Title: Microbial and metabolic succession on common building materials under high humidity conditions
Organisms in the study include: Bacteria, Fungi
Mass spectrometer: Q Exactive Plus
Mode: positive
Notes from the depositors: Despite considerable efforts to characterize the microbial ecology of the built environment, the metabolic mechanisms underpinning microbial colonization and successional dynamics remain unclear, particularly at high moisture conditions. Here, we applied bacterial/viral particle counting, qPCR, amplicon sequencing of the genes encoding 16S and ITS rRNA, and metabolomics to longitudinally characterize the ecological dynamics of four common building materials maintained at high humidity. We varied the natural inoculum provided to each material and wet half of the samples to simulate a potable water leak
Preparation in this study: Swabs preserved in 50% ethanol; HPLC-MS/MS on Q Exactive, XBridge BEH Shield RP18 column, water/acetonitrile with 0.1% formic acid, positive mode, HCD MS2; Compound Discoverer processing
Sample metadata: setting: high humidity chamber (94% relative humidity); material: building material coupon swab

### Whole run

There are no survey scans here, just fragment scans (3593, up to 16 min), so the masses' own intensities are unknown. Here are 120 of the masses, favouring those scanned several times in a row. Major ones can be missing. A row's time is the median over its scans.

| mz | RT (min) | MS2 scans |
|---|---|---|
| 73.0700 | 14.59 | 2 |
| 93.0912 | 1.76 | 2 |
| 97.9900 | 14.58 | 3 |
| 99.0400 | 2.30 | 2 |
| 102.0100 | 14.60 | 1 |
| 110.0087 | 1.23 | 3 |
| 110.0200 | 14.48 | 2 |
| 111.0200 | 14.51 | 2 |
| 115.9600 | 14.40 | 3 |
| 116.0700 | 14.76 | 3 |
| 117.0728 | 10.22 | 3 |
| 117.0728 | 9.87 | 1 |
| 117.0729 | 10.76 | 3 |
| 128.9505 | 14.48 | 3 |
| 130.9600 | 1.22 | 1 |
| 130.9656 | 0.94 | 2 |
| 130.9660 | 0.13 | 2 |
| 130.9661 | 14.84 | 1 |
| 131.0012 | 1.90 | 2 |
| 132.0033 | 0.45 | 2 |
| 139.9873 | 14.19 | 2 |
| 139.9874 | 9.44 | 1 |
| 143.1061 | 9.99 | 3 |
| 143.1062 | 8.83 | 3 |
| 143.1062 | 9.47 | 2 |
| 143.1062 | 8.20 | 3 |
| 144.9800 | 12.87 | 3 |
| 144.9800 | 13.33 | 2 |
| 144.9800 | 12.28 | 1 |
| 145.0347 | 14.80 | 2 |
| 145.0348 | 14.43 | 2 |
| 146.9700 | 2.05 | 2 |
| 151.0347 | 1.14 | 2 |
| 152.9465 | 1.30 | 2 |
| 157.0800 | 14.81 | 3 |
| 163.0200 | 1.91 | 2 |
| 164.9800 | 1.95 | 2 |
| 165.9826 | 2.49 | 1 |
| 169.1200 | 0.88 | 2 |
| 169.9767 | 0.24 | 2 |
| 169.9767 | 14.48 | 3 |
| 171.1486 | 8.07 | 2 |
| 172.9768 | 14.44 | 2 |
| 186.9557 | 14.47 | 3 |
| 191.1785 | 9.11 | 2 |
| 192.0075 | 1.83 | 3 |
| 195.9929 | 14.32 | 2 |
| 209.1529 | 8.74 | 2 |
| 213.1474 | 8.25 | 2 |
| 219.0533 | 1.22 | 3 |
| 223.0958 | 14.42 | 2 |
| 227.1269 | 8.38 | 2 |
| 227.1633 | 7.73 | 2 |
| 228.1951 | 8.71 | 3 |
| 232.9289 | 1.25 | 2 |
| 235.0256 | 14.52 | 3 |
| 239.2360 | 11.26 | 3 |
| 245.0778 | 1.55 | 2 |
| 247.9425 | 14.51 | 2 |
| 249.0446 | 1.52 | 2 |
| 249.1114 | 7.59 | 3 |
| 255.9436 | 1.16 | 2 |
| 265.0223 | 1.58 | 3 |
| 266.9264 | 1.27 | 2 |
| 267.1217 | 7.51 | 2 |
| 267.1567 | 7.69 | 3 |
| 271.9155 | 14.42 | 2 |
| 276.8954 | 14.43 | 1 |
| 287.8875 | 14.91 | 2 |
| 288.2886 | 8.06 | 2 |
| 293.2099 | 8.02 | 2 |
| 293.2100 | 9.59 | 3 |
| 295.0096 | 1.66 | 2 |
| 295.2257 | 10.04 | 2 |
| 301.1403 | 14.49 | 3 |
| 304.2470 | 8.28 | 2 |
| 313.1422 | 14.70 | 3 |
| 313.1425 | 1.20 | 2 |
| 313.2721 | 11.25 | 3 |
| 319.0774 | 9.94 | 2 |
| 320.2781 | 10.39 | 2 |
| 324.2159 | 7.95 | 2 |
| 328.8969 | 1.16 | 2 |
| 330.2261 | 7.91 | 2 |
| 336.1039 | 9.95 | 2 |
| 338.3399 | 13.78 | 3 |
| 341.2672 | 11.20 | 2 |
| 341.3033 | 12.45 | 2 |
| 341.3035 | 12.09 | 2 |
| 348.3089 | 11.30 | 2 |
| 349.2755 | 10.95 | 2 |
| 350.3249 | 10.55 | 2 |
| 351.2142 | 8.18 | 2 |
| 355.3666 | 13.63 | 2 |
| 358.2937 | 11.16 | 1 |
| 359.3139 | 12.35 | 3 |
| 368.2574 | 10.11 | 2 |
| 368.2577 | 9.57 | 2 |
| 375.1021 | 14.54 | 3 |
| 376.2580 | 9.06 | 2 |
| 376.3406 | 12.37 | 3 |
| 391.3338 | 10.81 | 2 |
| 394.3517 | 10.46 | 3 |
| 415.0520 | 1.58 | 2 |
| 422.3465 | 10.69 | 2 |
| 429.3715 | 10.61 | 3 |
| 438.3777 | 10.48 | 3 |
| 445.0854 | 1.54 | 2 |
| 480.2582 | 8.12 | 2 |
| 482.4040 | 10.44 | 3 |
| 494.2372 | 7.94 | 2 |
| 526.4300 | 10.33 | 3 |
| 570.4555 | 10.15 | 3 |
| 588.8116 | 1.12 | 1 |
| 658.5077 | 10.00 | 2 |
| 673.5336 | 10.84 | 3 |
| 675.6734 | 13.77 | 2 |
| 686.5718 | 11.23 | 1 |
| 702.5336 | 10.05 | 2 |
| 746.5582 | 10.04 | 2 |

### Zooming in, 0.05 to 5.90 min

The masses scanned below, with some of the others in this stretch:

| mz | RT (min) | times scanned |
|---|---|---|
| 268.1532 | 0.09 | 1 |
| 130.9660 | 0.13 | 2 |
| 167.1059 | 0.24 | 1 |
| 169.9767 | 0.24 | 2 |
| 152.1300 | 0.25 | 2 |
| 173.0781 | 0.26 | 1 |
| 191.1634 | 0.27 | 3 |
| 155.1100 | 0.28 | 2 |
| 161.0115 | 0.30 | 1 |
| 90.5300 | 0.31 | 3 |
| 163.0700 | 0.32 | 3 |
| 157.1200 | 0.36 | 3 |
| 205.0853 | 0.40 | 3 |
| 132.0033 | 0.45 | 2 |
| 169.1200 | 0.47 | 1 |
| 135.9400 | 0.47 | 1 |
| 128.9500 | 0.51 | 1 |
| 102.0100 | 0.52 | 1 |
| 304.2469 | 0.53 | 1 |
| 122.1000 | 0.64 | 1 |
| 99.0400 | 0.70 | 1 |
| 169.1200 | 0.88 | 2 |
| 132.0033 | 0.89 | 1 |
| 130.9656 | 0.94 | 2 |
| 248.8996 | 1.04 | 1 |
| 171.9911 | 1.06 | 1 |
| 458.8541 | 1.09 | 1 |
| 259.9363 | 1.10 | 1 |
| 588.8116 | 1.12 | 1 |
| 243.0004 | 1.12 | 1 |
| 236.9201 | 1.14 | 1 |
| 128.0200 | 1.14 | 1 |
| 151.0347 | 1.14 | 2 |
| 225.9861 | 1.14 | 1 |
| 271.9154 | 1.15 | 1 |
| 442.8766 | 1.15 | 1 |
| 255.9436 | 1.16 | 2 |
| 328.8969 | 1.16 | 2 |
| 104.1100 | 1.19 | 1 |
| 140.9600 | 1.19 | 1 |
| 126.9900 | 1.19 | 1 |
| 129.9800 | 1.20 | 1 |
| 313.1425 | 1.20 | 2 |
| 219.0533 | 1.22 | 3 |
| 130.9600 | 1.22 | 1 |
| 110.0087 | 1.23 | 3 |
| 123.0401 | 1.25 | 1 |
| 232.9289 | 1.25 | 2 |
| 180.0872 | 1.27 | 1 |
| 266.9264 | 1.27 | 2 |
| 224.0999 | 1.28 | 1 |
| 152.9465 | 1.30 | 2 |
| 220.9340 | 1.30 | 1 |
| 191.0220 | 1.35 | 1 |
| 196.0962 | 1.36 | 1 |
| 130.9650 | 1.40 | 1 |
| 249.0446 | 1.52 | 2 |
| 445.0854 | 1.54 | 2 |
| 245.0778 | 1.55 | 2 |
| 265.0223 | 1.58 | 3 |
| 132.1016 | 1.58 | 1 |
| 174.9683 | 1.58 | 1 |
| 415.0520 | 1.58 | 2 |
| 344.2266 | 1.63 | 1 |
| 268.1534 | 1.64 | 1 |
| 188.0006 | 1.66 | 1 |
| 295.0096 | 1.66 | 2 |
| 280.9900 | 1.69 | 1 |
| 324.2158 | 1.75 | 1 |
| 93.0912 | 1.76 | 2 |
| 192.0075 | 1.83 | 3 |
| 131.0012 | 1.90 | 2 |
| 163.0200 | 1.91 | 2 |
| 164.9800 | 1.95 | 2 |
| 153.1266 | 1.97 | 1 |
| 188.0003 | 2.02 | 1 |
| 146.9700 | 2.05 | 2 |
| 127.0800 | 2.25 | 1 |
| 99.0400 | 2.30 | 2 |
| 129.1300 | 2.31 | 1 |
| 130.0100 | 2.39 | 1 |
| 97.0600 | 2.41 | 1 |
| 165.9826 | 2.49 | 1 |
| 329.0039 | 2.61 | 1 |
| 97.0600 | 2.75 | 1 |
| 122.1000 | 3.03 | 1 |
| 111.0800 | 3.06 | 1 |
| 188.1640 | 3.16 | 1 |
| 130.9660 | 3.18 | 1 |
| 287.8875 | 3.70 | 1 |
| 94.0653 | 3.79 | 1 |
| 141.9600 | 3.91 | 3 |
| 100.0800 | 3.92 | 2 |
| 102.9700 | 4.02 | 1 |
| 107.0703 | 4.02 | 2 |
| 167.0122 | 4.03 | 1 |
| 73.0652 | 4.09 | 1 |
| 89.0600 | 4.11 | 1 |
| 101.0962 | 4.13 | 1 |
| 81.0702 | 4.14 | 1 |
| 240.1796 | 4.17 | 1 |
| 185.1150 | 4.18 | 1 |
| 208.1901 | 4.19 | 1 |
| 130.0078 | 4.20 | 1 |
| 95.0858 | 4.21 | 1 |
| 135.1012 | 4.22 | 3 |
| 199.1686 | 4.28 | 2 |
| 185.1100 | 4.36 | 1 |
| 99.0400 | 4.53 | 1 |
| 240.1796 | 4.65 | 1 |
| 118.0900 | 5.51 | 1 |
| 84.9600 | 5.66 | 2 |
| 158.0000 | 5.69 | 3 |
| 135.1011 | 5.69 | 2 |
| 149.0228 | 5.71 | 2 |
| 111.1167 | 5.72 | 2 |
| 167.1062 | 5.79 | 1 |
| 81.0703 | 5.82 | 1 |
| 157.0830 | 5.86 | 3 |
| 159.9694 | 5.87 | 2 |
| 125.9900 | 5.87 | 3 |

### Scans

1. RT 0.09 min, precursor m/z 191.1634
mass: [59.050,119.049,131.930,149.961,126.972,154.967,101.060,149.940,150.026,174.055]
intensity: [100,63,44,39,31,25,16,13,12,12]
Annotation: C10H23O3+; most likely C10H22O3 as [M+H]+. No structure assigned. Much of the strong signal is not assigned to this ion.

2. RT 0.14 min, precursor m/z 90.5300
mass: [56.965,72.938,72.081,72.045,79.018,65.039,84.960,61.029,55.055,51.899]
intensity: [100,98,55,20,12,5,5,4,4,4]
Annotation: No confident match or formula.

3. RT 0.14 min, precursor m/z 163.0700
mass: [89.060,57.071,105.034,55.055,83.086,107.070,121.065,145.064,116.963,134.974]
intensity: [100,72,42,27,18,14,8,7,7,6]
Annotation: Low-mass fragments fit 107.070 C4H11O3+, 89.060 C4H9O2+. Often a marker: 89.060 (polyethylene glycol unit); isomers are possible.

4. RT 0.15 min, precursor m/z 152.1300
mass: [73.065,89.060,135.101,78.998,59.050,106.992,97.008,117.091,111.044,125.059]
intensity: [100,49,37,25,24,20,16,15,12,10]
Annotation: No annotation.

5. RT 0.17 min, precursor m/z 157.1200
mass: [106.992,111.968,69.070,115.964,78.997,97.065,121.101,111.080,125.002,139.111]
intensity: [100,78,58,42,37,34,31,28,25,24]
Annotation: The ion is C9H17O2+.

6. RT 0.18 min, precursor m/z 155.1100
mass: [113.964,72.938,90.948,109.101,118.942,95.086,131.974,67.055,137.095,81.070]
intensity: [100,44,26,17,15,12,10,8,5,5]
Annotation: Not annotated.

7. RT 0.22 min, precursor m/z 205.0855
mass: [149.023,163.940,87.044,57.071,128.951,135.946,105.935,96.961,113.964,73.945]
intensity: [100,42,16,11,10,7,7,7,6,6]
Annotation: Tentatively Monobutyl phthalate, CCCCOC(=O)c1ccccc1C(=O)O or a related isomer (C12H14O4, [M+H-H2O]+). Confidence 0.67. Class: Benzene and substituted derivatives.
Assigned peaks:
- m/z 149.023 C8H5O3+
- m/z 87.044 C4H7O2+
- m/z 57.071 C4H9+
Chance of each structure for C12H14O4 [M+H-H2O]+:
- Monobutyl phthalate, CCCCOC(=O)c1ccccc1C(=O)O (30%)
- something else (70%)

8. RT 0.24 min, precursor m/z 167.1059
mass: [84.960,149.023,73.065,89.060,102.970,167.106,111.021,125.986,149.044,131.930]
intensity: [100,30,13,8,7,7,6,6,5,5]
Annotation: C10H15O2+; most likely C10H14O2 as [M+H]+. No structure assigned. Much of the strong signal is not assigned to this ion.

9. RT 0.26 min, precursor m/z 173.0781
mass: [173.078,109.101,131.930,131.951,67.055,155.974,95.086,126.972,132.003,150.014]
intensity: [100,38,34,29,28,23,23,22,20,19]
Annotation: Tentative composition C6H14NaO4+. This spectrum alone may not be enough to confirm it. Much of the strong signal is not assigned to this ion.

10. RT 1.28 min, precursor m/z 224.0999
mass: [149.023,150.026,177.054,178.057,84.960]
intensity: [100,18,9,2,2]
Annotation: Tentatively Diethyl phthalate, CCOC(=O)c1ccccc1C(=O)OCC (C12H14O4, [M+H]+). The selected precursor is its M+1 isotope peak. Confidence 0.67.

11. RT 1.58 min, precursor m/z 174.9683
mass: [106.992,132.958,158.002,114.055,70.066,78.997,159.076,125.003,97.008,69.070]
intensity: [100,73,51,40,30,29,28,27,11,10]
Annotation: Precursor loses C2H2O to 132.958.

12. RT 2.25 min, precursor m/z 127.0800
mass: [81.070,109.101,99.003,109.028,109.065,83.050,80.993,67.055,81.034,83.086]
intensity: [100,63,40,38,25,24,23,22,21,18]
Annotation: Unknown.

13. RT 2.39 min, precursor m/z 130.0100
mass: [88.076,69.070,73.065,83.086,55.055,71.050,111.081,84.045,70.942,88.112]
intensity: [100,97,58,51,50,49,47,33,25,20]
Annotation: Not annotated.

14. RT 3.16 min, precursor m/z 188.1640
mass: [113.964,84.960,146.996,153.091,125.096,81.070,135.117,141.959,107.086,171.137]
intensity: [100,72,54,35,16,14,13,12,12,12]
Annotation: C10H22NO2+; most likely C10H18O2 as [M+NH4]+. No structure assigned. Much of the strong signal is not assigned to this ion.

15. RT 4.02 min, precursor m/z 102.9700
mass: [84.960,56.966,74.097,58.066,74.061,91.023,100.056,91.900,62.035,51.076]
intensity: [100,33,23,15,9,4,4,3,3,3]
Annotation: Likely inorganic or metal-containing ion. This scan alone may not settle the call. Confidence 0.75.

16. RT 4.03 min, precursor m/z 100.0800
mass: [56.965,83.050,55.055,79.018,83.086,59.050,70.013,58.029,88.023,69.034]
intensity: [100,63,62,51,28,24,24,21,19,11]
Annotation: No annotation.

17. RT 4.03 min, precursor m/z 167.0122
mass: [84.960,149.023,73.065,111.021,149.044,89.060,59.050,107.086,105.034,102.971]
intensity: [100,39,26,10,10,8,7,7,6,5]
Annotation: Low-mass fragments fit 59.050 C3H7O+.

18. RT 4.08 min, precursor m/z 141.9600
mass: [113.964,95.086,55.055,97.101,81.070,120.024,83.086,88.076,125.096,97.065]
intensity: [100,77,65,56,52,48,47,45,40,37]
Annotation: Unknown.

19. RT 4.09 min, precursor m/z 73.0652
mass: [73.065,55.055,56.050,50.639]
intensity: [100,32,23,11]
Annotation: C4H9O+; most likely C4H8O as [M+H]+. No structure assigned.

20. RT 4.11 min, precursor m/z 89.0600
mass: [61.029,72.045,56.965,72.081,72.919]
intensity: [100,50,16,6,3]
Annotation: Tentatively Ethyl acetate, CCOC(C)=O or a related isomer (C4H8O2, [M+H]+). Confidence 0.51.
Assigned peaks:
- m/z 61.029 C2H5O2+
Chance of each structure for C4H8O2 [M+H]+:
- Ethyl acetate, CCOC(C)=O (42%)
- something else (58%)

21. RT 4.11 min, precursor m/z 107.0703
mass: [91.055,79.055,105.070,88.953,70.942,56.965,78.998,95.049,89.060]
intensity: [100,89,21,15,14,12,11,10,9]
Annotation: The ion is C4H11O3+. This scan alone may not settle the call. Much of the strong signal is not assigned to this ion.

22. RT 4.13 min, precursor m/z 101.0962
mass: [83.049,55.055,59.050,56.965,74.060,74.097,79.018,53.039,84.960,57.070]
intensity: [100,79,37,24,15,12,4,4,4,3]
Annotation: The ion is C6H13O+. This scan alone may not settle the call.

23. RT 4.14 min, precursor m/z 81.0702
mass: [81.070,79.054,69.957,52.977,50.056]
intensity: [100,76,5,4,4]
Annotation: The ion is C6H9+. This scan alone may not settle the call.

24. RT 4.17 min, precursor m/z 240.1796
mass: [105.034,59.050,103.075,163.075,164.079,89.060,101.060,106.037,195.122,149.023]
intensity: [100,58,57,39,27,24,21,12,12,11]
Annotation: The ion is C10H26NO5+.

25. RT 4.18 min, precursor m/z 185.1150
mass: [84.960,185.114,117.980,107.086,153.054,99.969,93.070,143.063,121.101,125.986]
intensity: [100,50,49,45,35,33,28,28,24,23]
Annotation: The ion is C10H17O3+. Another ion of the same compound would help confirm this. Much of the strong signal is not assigned to this ion.

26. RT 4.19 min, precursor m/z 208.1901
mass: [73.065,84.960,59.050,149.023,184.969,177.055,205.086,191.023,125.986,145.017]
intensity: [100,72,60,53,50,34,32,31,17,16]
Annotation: C10H26NO3+; most likely C10H22O3 as [M+NH4]+. No structure assigned. Much of the strong signal is not assigned to this ion.

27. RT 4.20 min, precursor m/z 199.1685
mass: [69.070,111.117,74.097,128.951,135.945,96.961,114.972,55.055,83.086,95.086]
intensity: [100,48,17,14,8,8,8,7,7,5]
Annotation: C12H23O2+; most likely C12H22O2 as [M+H]+. No structure assigned. Confidence 0.89.
Assigned peaks:
- m/z 111.117 C8H15+
- m/z 95.086 C7H11+
- m/z 83.086 C6H11+
- m/z 69.070 C5H9+
- m/z 55.055 C4H7+

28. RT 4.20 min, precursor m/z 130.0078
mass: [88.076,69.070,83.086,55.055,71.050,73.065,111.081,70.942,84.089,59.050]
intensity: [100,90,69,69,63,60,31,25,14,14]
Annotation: Not annotated.

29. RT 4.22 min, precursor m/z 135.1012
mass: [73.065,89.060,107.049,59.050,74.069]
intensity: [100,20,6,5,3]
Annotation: [M+H]+ of C6H14O3, probably 2-(2-Ethoxyethoxy)ethanol, CCOCCOCCO. Confidence 0.80. Class: Organooxygen compounds.
Assigned peaks:
- m/z 89.060 C4H9O2+
- m/z 73.065 C4H9O+
- m/z 59.050 C3H7O+
Chance of each structure for C6H14O3 [M+H]+:
- 2-(2-Ethoxyethoxy)ethanol, CCOCCOCCO (80%)
- something else (20%)

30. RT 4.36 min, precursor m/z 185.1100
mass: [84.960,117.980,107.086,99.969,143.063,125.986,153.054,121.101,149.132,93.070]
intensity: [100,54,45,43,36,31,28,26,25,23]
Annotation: Precursor loses C3H6 to 143.063. Low-mass fragments fit 149.132 C11H17+, 121.101 C9H13+, 107.086 C8H11+, 93.070 C7H9+.

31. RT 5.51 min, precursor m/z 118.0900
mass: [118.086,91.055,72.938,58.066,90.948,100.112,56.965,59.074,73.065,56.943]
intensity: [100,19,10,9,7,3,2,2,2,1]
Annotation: Unknown.

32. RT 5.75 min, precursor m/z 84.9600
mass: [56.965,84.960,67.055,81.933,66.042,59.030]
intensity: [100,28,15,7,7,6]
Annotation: Precursor loses CO to 56.965.

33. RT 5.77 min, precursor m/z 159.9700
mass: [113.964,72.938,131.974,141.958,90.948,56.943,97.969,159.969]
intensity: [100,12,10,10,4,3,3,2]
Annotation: Likely inorganic or metal-containing ion. Confidence 0.80.

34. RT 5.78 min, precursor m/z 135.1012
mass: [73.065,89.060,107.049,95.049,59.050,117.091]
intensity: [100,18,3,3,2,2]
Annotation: [M+H]+ of C6H14O3, probably 2-(2-Ethoxyethoxy)ethanol, CCOCCOCCO. Confidence 0.80.
Assigned peaks:
- m/z 89.060 C4H9O2+
- m/z 73.065 C4H9O+
Chance of each structure for C6H14O3 [M+H]+:
- 2-(2-Ethoxyethoxy)ethanol, CCOCCOCCO (80%)
- something else (20%)

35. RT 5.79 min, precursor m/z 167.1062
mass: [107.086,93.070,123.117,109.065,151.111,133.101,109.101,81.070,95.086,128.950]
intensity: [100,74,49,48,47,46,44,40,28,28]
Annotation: C10H15O2+; most likely C10H14O2 as [M+H]+. No structure assigned. Confidence 0.76.
Assigned peaks:
- m/z 123.117 C9H15+
- m/z 109.101 C8H13+
- m/z 109.065 C7H9O+
- m/z 107.086 C8H11+
- m/z 95.086 C7H11+
- m/z 93.070 C7H9+
- m/z 81.070 C6H9+
Chance of each structure for C10H14O2 [M+H]+:
- Nepetalactone, CC1=COC(=O)C2C(C)CCC12 (7%)
- Wine lactone, CC1=CC2OC(=O)C(C)C2CC1 (4%)
- something else (89%)

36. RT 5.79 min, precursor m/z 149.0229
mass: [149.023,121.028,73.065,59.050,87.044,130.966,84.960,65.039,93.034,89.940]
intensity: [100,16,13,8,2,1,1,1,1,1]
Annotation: The ion is C8H5O3+. This scan alone may not settle the call.

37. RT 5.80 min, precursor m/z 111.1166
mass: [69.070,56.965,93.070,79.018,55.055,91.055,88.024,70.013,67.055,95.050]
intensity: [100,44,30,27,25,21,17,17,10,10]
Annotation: The ion is C8H15+. This scan alone may not settle the call.

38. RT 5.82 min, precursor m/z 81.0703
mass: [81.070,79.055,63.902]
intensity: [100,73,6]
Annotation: The ion is C6H9+. This scan alone may not settle the call.

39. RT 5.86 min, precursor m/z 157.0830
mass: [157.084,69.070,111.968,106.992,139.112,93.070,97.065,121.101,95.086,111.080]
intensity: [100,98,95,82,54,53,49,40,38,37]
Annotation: Tentative composition C6H14NaO3+. Another ion of the same compound would help confirm this. Much of the strong signal is not assigned to this ion.

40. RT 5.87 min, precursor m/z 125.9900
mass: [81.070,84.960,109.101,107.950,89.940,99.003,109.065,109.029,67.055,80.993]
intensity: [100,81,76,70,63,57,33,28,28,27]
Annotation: Unassigned.

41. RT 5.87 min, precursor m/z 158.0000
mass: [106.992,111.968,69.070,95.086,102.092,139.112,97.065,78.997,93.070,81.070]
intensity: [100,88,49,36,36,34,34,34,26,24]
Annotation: No confident match or formula.

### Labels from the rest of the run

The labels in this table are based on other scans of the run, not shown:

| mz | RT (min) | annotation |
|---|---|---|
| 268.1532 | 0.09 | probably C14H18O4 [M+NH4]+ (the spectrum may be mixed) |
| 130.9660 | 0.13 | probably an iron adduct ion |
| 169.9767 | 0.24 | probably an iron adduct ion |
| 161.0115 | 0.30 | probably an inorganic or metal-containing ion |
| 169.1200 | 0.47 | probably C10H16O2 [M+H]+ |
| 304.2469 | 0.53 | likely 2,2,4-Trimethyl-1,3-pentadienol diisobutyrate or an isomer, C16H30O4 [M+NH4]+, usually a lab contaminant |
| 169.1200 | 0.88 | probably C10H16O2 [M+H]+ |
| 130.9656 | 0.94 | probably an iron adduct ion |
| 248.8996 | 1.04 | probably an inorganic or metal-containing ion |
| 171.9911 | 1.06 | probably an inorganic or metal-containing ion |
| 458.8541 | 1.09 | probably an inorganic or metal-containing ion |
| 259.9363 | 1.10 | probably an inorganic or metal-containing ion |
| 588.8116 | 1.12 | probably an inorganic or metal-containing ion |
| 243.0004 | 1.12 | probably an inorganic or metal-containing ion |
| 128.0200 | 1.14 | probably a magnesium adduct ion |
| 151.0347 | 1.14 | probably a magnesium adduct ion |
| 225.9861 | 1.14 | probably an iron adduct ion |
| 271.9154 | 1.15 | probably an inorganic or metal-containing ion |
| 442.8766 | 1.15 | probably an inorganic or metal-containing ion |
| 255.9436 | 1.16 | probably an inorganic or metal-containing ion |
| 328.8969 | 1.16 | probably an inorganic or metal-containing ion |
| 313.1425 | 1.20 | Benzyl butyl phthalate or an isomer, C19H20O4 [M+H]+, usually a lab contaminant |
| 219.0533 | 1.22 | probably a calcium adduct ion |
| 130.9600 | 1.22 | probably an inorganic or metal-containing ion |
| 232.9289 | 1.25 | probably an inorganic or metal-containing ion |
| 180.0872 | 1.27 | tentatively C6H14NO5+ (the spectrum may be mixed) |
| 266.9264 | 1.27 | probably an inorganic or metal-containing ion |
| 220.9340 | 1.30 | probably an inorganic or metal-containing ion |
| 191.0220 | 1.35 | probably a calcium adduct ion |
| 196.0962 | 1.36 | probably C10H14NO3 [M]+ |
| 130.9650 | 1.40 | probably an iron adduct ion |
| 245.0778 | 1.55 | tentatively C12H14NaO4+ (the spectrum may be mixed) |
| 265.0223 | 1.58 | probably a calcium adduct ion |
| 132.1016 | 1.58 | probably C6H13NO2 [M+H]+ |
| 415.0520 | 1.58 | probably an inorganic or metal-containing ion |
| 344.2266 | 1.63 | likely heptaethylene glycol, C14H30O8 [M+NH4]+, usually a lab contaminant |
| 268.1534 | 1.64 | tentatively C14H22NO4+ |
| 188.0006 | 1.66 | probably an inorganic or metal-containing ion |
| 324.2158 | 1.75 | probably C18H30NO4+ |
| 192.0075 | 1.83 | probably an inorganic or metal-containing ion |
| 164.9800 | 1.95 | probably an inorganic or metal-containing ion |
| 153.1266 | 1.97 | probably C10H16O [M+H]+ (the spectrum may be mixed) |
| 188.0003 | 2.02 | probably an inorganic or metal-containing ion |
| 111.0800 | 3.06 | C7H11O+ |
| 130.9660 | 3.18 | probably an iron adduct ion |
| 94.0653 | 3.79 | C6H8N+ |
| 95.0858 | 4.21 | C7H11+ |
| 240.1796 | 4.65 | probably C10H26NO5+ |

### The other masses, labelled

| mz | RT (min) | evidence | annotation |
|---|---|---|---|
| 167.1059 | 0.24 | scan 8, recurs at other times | probably C10H14O2 [M+H]+ (the spectrum may be mixed) (perhaps background, or a peak's tail) |
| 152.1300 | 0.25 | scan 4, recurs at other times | unknown (perhaps background, or a peak's tail) |
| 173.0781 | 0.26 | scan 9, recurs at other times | tentatively C6H14NaO4+ (the spectrum may be mixed) (perhaps background, or a peak's tail) |
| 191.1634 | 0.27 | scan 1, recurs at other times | probably C10H22O3 [M+H]+ (the spectrum may be mixed) (perhaps background, or a peak's tail) |
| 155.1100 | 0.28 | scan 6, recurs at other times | unknown (perhaps background, or a peak's tail) |
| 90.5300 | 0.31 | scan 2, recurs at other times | unknown (perhaps background, or a peak's tail) |
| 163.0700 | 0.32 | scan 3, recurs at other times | unknown (perhaps background, or a peak's tail) |
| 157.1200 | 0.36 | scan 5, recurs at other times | probably C9H17O2+ (perhaps background, or a peak's tail) |
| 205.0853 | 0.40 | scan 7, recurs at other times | tentatively Monobutyl phthalate or an isomer, C12H14O4 [M+H-H2O]+, usually a lab contaminant (perhaps background, or a peak's tail) |
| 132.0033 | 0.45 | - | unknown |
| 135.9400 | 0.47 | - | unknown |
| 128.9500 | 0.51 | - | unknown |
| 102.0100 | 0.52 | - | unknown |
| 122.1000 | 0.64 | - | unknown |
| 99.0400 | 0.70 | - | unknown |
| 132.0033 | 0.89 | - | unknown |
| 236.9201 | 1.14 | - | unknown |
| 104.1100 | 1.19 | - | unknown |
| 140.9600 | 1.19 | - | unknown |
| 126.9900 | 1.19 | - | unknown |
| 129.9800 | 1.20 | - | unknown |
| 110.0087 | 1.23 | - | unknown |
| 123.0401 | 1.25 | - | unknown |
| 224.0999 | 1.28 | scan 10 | perhaps an isotope peak of C12H15O4+ |
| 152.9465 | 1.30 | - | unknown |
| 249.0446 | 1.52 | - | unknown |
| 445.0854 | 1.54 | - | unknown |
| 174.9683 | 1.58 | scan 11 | unknown |
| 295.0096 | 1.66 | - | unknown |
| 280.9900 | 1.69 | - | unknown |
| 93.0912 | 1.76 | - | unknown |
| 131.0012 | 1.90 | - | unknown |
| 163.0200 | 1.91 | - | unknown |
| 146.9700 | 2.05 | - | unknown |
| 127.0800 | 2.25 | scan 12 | unknown |
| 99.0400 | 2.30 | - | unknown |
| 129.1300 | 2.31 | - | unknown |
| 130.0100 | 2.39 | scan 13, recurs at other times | unknown (perhaps background, or a peak's tail) |
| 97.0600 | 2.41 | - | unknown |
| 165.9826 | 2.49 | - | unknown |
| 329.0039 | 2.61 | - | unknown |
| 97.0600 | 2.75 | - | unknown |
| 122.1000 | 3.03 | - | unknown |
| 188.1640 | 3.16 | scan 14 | probably C10H18O2 [M+NH4]+ (the spectrum may be mixed) |
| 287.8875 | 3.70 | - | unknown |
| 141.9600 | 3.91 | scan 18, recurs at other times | unknown (perhaps background, or a peak's tail) |
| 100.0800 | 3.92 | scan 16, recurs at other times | unknown (perhaps background, or a peak's tail) |
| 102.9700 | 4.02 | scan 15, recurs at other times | probably an inorganic or metal-containing ion (perhaps background, or a peak's tail) |
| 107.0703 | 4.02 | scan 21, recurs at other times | probably C4H11O3+ (the spectrum may be mixed) (perhaps background, or a peak's tail) |
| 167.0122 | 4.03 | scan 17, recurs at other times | unknown (perhaps background, or a peak's tail) |
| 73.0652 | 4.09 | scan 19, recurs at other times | probably C4H8O [M+H]+ (perhaps background, or a peak's tail) |
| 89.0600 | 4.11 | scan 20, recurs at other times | tentatively Ethyl acetate or an isomer, C4H8O2 [M+H]+, usually a lab contaminant (perhaps background, or a peak's tail) |
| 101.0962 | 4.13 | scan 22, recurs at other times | probably C6H13O+ (perhaps background, or a peak's tail) |
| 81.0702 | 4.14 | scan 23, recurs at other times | probably C6H9+ (perhaps background, or a peak's tail) |
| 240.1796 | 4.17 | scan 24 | probably C10H26NO5+ |
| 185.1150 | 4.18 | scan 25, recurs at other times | probably C10H17O3+ (the spectrum may be mixed) (perhaps background, or a peak's tail) |
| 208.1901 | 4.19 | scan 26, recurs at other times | probably C10H22O3 [M+NH4]+ (the spectrum may be mixed) (perhaps background, or a peak's tail) |
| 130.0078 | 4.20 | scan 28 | unknown |
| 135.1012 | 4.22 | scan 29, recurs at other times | likely 2-(2-Ethoxyethoxy)ethanol, C6H14O3 [M+H]+, usually a lab contaminant (perhaps background, or a peak's tail) |
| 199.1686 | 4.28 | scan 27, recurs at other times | probably C12H22O2 [M+H]+ (perhaps background, or a peak's tail) |
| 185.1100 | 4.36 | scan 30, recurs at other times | unknown (perhaps background, or a peak's tail) |
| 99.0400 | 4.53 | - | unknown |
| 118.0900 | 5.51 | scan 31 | unknown |
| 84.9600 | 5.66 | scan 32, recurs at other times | unknown (perhaps background, or a peak's tail) |
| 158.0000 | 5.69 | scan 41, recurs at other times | unknown (perhaps background, or a peak's tail) |
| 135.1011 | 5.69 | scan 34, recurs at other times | likely 2-(2-Ethoxyethoxy)ethanol, C6H14O3 [M+H]+, usually a lab contaminant (perhaps background, or a peak's tail) |
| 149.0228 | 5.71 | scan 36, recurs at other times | probably C8H5O3+ (perhaps background, or a peak's tail) |
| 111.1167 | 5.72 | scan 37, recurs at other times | probably C8H15+ (perhaps background, or a peak's tail) |
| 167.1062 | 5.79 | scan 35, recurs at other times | probably C10H14O2 [M+H]+ (perhaps background, or a peak's tail) |
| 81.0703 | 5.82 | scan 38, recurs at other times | probably C6H9+ (perhaps background, or a peak's tail) |
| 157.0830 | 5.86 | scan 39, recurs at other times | tentatively C6H14NaO3+ (the spectrum may be mixed) (perhaps background, or a peak's tail) |
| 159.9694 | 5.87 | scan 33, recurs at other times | probably an inorganic or metal-containing ion (perhaps background, or a peak's tail) |
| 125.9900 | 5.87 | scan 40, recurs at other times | unknown (perhaps background, or a peak's tail) |